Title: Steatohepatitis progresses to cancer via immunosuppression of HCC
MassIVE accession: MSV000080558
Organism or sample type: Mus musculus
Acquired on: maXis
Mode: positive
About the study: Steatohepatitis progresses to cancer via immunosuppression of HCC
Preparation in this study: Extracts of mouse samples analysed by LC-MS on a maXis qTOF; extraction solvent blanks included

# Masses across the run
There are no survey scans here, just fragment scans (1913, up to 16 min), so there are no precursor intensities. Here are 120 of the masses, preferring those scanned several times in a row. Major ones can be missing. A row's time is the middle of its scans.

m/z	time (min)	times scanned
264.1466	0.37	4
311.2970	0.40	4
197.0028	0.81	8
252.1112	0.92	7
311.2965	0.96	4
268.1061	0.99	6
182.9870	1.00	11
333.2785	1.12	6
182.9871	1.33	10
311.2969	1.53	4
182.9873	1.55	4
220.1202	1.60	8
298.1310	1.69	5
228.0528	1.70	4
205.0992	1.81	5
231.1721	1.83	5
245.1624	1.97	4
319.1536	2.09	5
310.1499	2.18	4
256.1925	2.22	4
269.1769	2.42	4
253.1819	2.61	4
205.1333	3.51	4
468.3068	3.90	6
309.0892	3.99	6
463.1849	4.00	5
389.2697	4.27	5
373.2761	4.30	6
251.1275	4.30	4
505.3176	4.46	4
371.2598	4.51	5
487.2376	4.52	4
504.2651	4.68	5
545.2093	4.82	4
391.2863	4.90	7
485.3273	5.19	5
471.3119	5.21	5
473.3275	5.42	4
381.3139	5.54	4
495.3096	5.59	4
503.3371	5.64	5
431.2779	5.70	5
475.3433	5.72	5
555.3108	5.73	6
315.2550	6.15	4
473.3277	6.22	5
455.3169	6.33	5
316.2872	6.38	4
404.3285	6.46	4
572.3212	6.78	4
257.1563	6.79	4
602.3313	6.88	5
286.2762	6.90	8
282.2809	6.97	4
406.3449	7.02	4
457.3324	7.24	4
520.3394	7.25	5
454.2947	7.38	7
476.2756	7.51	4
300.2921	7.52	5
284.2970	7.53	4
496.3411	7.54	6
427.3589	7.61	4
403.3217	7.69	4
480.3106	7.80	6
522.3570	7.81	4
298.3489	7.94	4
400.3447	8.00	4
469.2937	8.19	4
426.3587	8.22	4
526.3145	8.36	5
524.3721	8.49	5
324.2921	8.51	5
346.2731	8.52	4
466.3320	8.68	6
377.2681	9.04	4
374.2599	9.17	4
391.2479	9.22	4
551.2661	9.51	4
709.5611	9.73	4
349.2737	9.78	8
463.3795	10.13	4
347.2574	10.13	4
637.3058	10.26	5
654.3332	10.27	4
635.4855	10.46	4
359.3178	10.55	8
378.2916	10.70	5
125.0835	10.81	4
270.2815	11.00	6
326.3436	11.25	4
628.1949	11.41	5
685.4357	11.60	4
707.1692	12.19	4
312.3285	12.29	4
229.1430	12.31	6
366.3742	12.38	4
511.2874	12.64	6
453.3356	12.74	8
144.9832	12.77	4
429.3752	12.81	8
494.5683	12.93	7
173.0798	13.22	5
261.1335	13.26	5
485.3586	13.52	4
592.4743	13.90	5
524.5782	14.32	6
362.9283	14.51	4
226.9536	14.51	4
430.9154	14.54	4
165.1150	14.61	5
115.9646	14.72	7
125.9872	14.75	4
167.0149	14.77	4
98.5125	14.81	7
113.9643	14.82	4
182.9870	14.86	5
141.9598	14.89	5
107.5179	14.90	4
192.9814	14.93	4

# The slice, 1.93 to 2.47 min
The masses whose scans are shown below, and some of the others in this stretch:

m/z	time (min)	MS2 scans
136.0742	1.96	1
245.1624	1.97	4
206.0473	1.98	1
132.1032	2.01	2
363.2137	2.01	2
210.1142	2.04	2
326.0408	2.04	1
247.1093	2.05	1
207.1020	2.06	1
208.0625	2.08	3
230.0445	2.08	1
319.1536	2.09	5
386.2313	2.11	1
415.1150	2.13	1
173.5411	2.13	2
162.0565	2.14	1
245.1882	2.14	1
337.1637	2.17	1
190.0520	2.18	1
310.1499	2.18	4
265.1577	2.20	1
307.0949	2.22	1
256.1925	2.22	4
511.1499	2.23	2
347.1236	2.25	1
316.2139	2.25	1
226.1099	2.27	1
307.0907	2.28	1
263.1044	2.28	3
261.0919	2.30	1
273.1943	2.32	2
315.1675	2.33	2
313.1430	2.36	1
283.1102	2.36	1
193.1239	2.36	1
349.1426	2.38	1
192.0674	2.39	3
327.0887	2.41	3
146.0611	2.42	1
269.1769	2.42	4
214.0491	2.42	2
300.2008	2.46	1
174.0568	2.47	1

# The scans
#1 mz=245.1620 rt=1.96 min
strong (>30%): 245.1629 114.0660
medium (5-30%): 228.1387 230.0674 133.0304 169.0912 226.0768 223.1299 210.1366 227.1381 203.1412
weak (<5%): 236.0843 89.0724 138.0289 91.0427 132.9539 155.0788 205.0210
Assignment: C10H21N4O3+; most likely C10H20N4O3 as [M+H]+. No structure assigned. A better scan would help confirm this.
Fragment ions: 89.0724 = C3H9N2O+ (loss of C7H12N2O2); 114.0660 = C4H8N3O+ (loss of C6H13NO2); 245.1629 = C10H21N4O3+ (precursor)

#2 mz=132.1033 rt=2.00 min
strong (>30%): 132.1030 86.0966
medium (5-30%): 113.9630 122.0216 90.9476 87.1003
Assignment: Tentative composition C6H14NO2+.
Fragment ions: 86.0966 = C5H12N+ (loss of CH2O2); 132.1030 = C6H14NO2+ (precursor)
Structure candidates for C6H13NO2 [M+H]+, most likely first: Leucine, CC(C)CC(N)C(=O)O (34%); other (66%)

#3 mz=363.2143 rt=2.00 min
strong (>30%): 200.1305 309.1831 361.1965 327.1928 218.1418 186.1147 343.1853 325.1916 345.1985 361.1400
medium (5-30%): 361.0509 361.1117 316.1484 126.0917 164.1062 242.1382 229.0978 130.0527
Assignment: Neutral losses: 2 H2O to 327.1928, 3 H2O to 309.1831. No formula scored well. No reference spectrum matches.

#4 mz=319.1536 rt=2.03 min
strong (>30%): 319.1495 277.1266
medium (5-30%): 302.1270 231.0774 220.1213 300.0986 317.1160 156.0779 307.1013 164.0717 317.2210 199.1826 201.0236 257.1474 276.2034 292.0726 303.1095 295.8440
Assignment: Tentative composition C14H19N6O3+. A better scan would help confirm this.

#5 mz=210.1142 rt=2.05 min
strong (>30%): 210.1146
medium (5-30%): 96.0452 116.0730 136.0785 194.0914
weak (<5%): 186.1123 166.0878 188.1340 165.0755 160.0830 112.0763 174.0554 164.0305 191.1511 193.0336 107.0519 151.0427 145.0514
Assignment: The ion is C11H16NO3+. A better scan would help confirm this.

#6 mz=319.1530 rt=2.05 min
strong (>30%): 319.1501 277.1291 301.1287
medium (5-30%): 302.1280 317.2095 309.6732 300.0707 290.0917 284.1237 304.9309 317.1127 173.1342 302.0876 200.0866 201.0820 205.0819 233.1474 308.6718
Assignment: Tentative composition C14H19N6O3+. A better scan would help confirm this.

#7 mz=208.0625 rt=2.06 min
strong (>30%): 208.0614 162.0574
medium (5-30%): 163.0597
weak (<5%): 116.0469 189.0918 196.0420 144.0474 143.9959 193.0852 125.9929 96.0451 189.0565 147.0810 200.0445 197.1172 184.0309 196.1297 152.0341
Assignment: Tentative composition C10H10NO4+. A better scan would help confirm this.

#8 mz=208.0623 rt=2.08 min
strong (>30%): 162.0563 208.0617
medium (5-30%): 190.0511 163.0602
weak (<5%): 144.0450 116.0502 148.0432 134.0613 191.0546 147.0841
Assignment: C10H10NO4+; most likely C10H9NO4 as [M+H]+. No structure assigned. A better scan would help confirm this.
Fragment ions: 144.0450 = C9H6NO+ (loss of CH2O2 + H2O); 162.0563 = C9H8NO2+ (loss of CH2O2); 190.0511 = C10H8NO3+ (loss of H2O); 208.0617 = C10H10NO4+ (precursor)
Structure candidates for C10H9NO4 [M+H]+, most likely first: 2-(6-hydroxy-2-oxo-1,3-dihydroindol-3-yl)acetic acid, O=C(O)CC1C(=O)Nc2cc(O)ccc21 (6%); 2-(7-hydroxy-2-oxo-1,3-dihydroindol-3-yl)acetic acid, O=C(O)CC1C(=O)Nc2c(O)cccc21 (6%); 2-(5-hydroxy-2-oxo-1,3-dihydroindol-3-yl)acetic acid, O=C(O)CC1C(=O)Nc2ccc(O)cc21 (in silico) (4%); other (84%)

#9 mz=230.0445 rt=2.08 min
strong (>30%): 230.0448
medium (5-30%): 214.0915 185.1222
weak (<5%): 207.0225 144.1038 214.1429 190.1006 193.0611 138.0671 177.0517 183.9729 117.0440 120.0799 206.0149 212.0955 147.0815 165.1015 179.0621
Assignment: Elutes with scan 8, and the two masses fit one molecule, C10H9NO4, as [M+H]+ there and [M+Na]+ here. The ion is then C10H9NNaO4+.

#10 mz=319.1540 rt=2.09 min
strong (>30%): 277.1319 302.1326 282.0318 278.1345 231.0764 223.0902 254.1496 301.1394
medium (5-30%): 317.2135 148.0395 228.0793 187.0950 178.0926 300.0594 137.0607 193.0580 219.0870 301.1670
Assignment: Tentative composition C14H19N6O3+. A better scan would help confirm this.

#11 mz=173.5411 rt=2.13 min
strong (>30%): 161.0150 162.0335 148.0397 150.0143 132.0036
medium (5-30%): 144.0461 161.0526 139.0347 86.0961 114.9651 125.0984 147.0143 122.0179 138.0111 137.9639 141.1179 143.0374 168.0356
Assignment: No formula scored well. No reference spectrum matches.

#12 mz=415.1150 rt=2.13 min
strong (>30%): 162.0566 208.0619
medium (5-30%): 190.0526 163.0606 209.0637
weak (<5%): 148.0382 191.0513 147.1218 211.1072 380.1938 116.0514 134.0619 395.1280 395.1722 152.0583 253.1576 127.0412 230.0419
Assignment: Comes out with scan 8, and together they fit one molecule, C10H9NO4, as [M+H]+ there and [2M+H]+ here. That would make the ion C20H19N2O8+.
Fragment ions: 148.0382 = C8H6NO2+; 208.0619 = C10H10NO4+

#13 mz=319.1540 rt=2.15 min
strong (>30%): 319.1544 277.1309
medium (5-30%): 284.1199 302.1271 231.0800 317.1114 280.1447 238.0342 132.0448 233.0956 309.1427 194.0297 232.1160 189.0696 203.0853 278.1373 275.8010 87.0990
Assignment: Tentative composition C14H19N6O3+. A better scan would help confirm this.

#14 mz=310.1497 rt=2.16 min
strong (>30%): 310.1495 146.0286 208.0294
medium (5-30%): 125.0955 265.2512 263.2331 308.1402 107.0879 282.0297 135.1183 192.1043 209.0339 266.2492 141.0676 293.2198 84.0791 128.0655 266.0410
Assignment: Tentative composition C16H24NO3S+. A better scan would help confirm this.

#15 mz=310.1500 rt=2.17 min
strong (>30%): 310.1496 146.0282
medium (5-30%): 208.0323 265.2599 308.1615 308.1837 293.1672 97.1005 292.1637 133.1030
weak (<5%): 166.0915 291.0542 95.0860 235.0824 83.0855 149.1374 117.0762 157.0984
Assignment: Tentative composition C16H24NO3S+. A better scan would help confirm this.

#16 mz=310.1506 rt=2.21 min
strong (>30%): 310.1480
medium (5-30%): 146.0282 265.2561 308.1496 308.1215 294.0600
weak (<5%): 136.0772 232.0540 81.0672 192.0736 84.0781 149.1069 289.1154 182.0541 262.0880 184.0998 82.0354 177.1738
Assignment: Tentative composition C16H24NO3S+. A better scan would help confirm this.

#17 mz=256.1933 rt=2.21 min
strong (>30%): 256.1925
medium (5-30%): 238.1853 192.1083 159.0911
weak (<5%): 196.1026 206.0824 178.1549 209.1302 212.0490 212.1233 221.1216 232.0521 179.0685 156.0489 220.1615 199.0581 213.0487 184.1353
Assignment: Tentative composition C14H26NO3+. A better scan would help confirm this.

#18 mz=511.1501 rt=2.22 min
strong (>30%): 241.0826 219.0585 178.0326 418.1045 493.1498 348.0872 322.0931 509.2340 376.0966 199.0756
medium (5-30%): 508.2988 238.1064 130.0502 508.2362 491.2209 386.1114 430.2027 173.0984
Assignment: Tentative composition C27H24N2NaO7+. Another ion of the same compound would help confirm this.
Fragment ions: 130.0502 = C5H8NO3+; 199.0756 = C13H11O2+; 322.0931 = C15H16NO7+ (loss of C12H8NNa)

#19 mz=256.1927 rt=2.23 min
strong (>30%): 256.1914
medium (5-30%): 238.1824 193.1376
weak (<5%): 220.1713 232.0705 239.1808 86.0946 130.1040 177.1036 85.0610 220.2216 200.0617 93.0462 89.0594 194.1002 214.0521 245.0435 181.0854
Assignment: Tentative composition C14H26NO3+. A better scan would help confirm this.

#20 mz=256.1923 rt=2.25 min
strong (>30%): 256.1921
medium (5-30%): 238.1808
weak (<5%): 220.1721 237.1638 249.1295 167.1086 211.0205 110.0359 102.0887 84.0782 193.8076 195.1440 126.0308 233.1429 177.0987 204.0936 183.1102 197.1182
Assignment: Tentative composition C14H26NO3+. A better scan would help confirm this.

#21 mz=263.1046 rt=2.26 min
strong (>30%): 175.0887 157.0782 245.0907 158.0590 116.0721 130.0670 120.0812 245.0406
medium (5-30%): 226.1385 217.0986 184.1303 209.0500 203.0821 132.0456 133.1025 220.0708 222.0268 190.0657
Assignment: Tentative composition C13H15N2O4+. A better scan would help confirm this.

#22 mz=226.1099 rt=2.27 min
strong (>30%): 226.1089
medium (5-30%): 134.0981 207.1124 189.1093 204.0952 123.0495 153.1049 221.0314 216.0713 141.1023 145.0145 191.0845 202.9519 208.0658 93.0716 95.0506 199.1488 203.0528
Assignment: Tentative composition C11H16NO4+. A better scan would help confirm this.

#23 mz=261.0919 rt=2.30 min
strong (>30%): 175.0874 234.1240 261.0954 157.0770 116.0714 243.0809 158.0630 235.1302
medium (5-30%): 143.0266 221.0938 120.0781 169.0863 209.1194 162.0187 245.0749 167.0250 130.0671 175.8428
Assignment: Neutral losses: H2O to 243.0809. By mass alone: 116.0714 C5H10NO2+. No formula scored well. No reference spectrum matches.

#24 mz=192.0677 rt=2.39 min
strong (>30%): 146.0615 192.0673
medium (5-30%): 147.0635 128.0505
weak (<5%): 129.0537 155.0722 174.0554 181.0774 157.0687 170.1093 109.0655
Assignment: [M+H]+ of C10H9NO3; best candidate, uncertain: (2-oxo-2,3-dihydro-1H-indol-3-yl)acetic acid, O=C(O)CC1C(O)=Nc2ccccc21. A better scan would help confirm this.
Fragment ions: 128.0505 = C9H6N+ (loss of CH2O2 + H2O); 146.0615 = C9H8NO+ (loss of CH2O2); 192.0673 = C10H10NO3+ (precursor)
Structure candidates for C10H9NO3 [M+H]+, most likely first: (2-oxo-2,3-dihydro-1H-indol-3-yl)acetic acid, O=C(O)CC1C(O)=Nc2ccccc21 (69%); 4-hydroxy-1,2-dihydroquinoline-2-carboxylic acid, O=C(O)C1C=C(O)c2ccccc2N1 (3%); other (28%)

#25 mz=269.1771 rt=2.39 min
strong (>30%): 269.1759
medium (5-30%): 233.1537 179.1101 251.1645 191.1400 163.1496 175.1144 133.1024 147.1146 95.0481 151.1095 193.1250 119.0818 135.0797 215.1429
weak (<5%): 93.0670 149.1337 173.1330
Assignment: Tentative composition C15H25O4+.

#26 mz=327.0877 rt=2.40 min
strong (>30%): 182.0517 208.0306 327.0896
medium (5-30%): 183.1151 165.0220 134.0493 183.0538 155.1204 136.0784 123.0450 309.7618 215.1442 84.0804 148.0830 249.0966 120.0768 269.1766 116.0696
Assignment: C11H15N6O4S+; most likely C11H14N6O4S as [M+H]+. No structure assigned.
Fragment ions: 84.0804 = C5H10N+; 116.0696 = C5H10NO2+; 120.0768 = C3H10N3O2+; 123.0450 = C7H7O2+; 249.0966 = C11H13N4O3+ (loss of H2N2OS); 327.0896 = C11H15N6O4S+ (precursor)
Structure candidates for C11H14N6O4S [M+H]+, most likely first: CSc1nc(NC(=O)NC(C(=O)O)C(C)O)c2[nH]cnc2n1 (43%); other (57%)

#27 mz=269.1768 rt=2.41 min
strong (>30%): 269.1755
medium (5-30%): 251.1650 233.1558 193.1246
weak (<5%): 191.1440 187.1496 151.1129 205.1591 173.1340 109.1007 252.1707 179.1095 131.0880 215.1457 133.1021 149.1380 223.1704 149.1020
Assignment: C15H25O4+; most likely C15H24O4 as [M+H]+. No structure assigned.
Fragment ions: 109.1007 = C8H13+ (loss of C7H12O4); 133.1021 = C10H13+ (loss of C5H12O4); 151.1129 = C10H15O+ (loss of C5H10O3); 173.1340 = C13H17+; 187.1496 = C14H19+; 191.1440 = C13H19O+ (loss of C2H6O3); 205.1591 = C14H21O+ (loss of CH2O2 + H2O); 223.1704 = C14H23O2+ (loss of CH2O2); 233.1558 = C15H21O2+ (loss of 2 H2O); 251.1650 = C15H23O3+ (loss of H2O); 269.1755 = C15H25O4+ (precursor)
Structure candidates for C15H24O4 [M+H]+, most likely first: Deoxydihydro-artemisinin, CC1CCC2C(C)C(O)OC3OC4(C)CCC1C32O4 (10%); CC1CCC2C(C)COC3OC4(C)CCC1C32OO4 (3%); other (87%)

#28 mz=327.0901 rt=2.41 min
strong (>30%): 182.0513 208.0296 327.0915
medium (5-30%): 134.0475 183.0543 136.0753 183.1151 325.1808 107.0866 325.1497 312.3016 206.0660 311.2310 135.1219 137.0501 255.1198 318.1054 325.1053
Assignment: By mass alone: 107.0866 C8H11+. Ranked ion formulas (unconfirmed): C16H15N4O2S+ 0.17. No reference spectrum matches.

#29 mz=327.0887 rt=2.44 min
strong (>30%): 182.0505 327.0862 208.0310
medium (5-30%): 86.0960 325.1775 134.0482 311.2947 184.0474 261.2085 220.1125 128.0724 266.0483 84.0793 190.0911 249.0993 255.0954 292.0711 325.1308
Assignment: Tentative composition C11H15N6O4S+. A better scan would help confirm this.
Fragment ions: 84.0793 = C5H10N+; 86.0960 = C5H12N+; 184.0474 = C5H6N5O3+ (loss of C6H9NOS); 249.0993 = C11H13N4O3+ (loss of H2N2OS); 327.0862 = C11H15N6O4S+ (precursor)
Structure candidates for C11H14N6O4S [M+H]+, most likely first: CSc1nc(NC(=O)NC(C(=O)O)C(C)O)c2[nH]cnc2n1 (27%); other (73%)

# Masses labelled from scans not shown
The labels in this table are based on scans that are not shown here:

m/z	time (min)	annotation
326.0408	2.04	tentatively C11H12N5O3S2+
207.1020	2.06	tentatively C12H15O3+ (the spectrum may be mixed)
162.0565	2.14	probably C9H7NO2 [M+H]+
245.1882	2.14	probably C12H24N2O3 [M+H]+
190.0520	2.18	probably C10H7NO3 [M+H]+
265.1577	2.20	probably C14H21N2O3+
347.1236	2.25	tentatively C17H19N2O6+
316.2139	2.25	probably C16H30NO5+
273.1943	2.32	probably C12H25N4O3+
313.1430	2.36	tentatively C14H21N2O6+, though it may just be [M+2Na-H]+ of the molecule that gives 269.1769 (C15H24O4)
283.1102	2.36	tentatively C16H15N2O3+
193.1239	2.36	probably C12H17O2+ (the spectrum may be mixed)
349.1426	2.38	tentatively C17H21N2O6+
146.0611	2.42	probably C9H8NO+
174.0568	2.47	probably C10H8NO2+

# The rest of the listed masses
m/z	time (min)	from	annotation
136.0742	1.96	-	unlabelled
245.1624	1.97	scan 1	probably C10H20N4O3 [M+H]+
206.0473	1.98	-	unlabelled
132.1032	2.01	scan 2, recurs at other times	tentatively C6H14NO2+ (perhaps background, or a peak's tail)
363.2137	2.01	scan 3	unlabelled
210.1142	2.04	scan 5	probably C11H16NO3+
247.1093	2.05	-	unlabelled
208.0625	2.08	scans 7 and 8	probably C10H9NO4 [M+H]+
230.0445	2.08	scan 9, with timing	probably [M+Na]+ of the molecule that gives 208.0625 (C10H9NO4)
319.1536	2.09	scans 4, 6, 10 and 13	tentatively C14H19N6O3+
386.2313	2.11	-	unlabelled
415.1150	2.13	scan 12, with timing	probably [2M+H]+ of the molecule that gives 208.0625 (C10H9NO4)
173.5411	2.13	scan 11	unlabelled
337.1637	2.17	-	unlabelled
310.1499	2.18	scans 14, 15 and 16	tentatively C16H24NO3S+
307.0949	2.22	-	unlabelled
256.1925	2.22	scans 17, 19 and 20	tentatively C14H26NO3+
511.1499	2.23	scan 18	tentatively C27H24N2NaO7+
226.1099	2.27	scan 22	tentatively C11H16NO4+
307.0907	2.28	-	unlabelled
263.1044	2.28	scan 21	tentatively C13H15N2O4+
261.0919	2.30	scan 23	unlabelled
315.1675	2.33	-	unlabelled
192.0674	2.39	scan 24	tentatively (2-oxo-2,3-dihydro-1H-indol-3-yl)acetic acid, C10H9NO3 [M+H]+
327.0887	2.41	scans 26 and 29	probably C11H14N6O4S [M+H]+
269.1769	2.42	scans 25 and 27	probably C15H24O4 [M+H]+
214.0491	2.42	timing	probably [M+Na]+ of the molecule that gives 192.0674 (tentatively (2-oxo-2,3-dihydro-1H-indol-3-yl)acetic acid)
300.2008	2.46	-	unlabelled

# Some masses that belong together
- At 2.08 min, 3 masses probably come from one molecule, C10H9NO4: 208.0625 [M+H]+, 230.0445 [M+Na]+ and 415.1150 [2M+H]+.
- At 2.39 min, 2 masses probably come from one molecule, tentatively (2-oxo-2,3-dihydro-1H-indol-3-yl)acetic acid (C10H9NO3): 192.0674 [M+H]+ and 214.0491 [M+Na]+.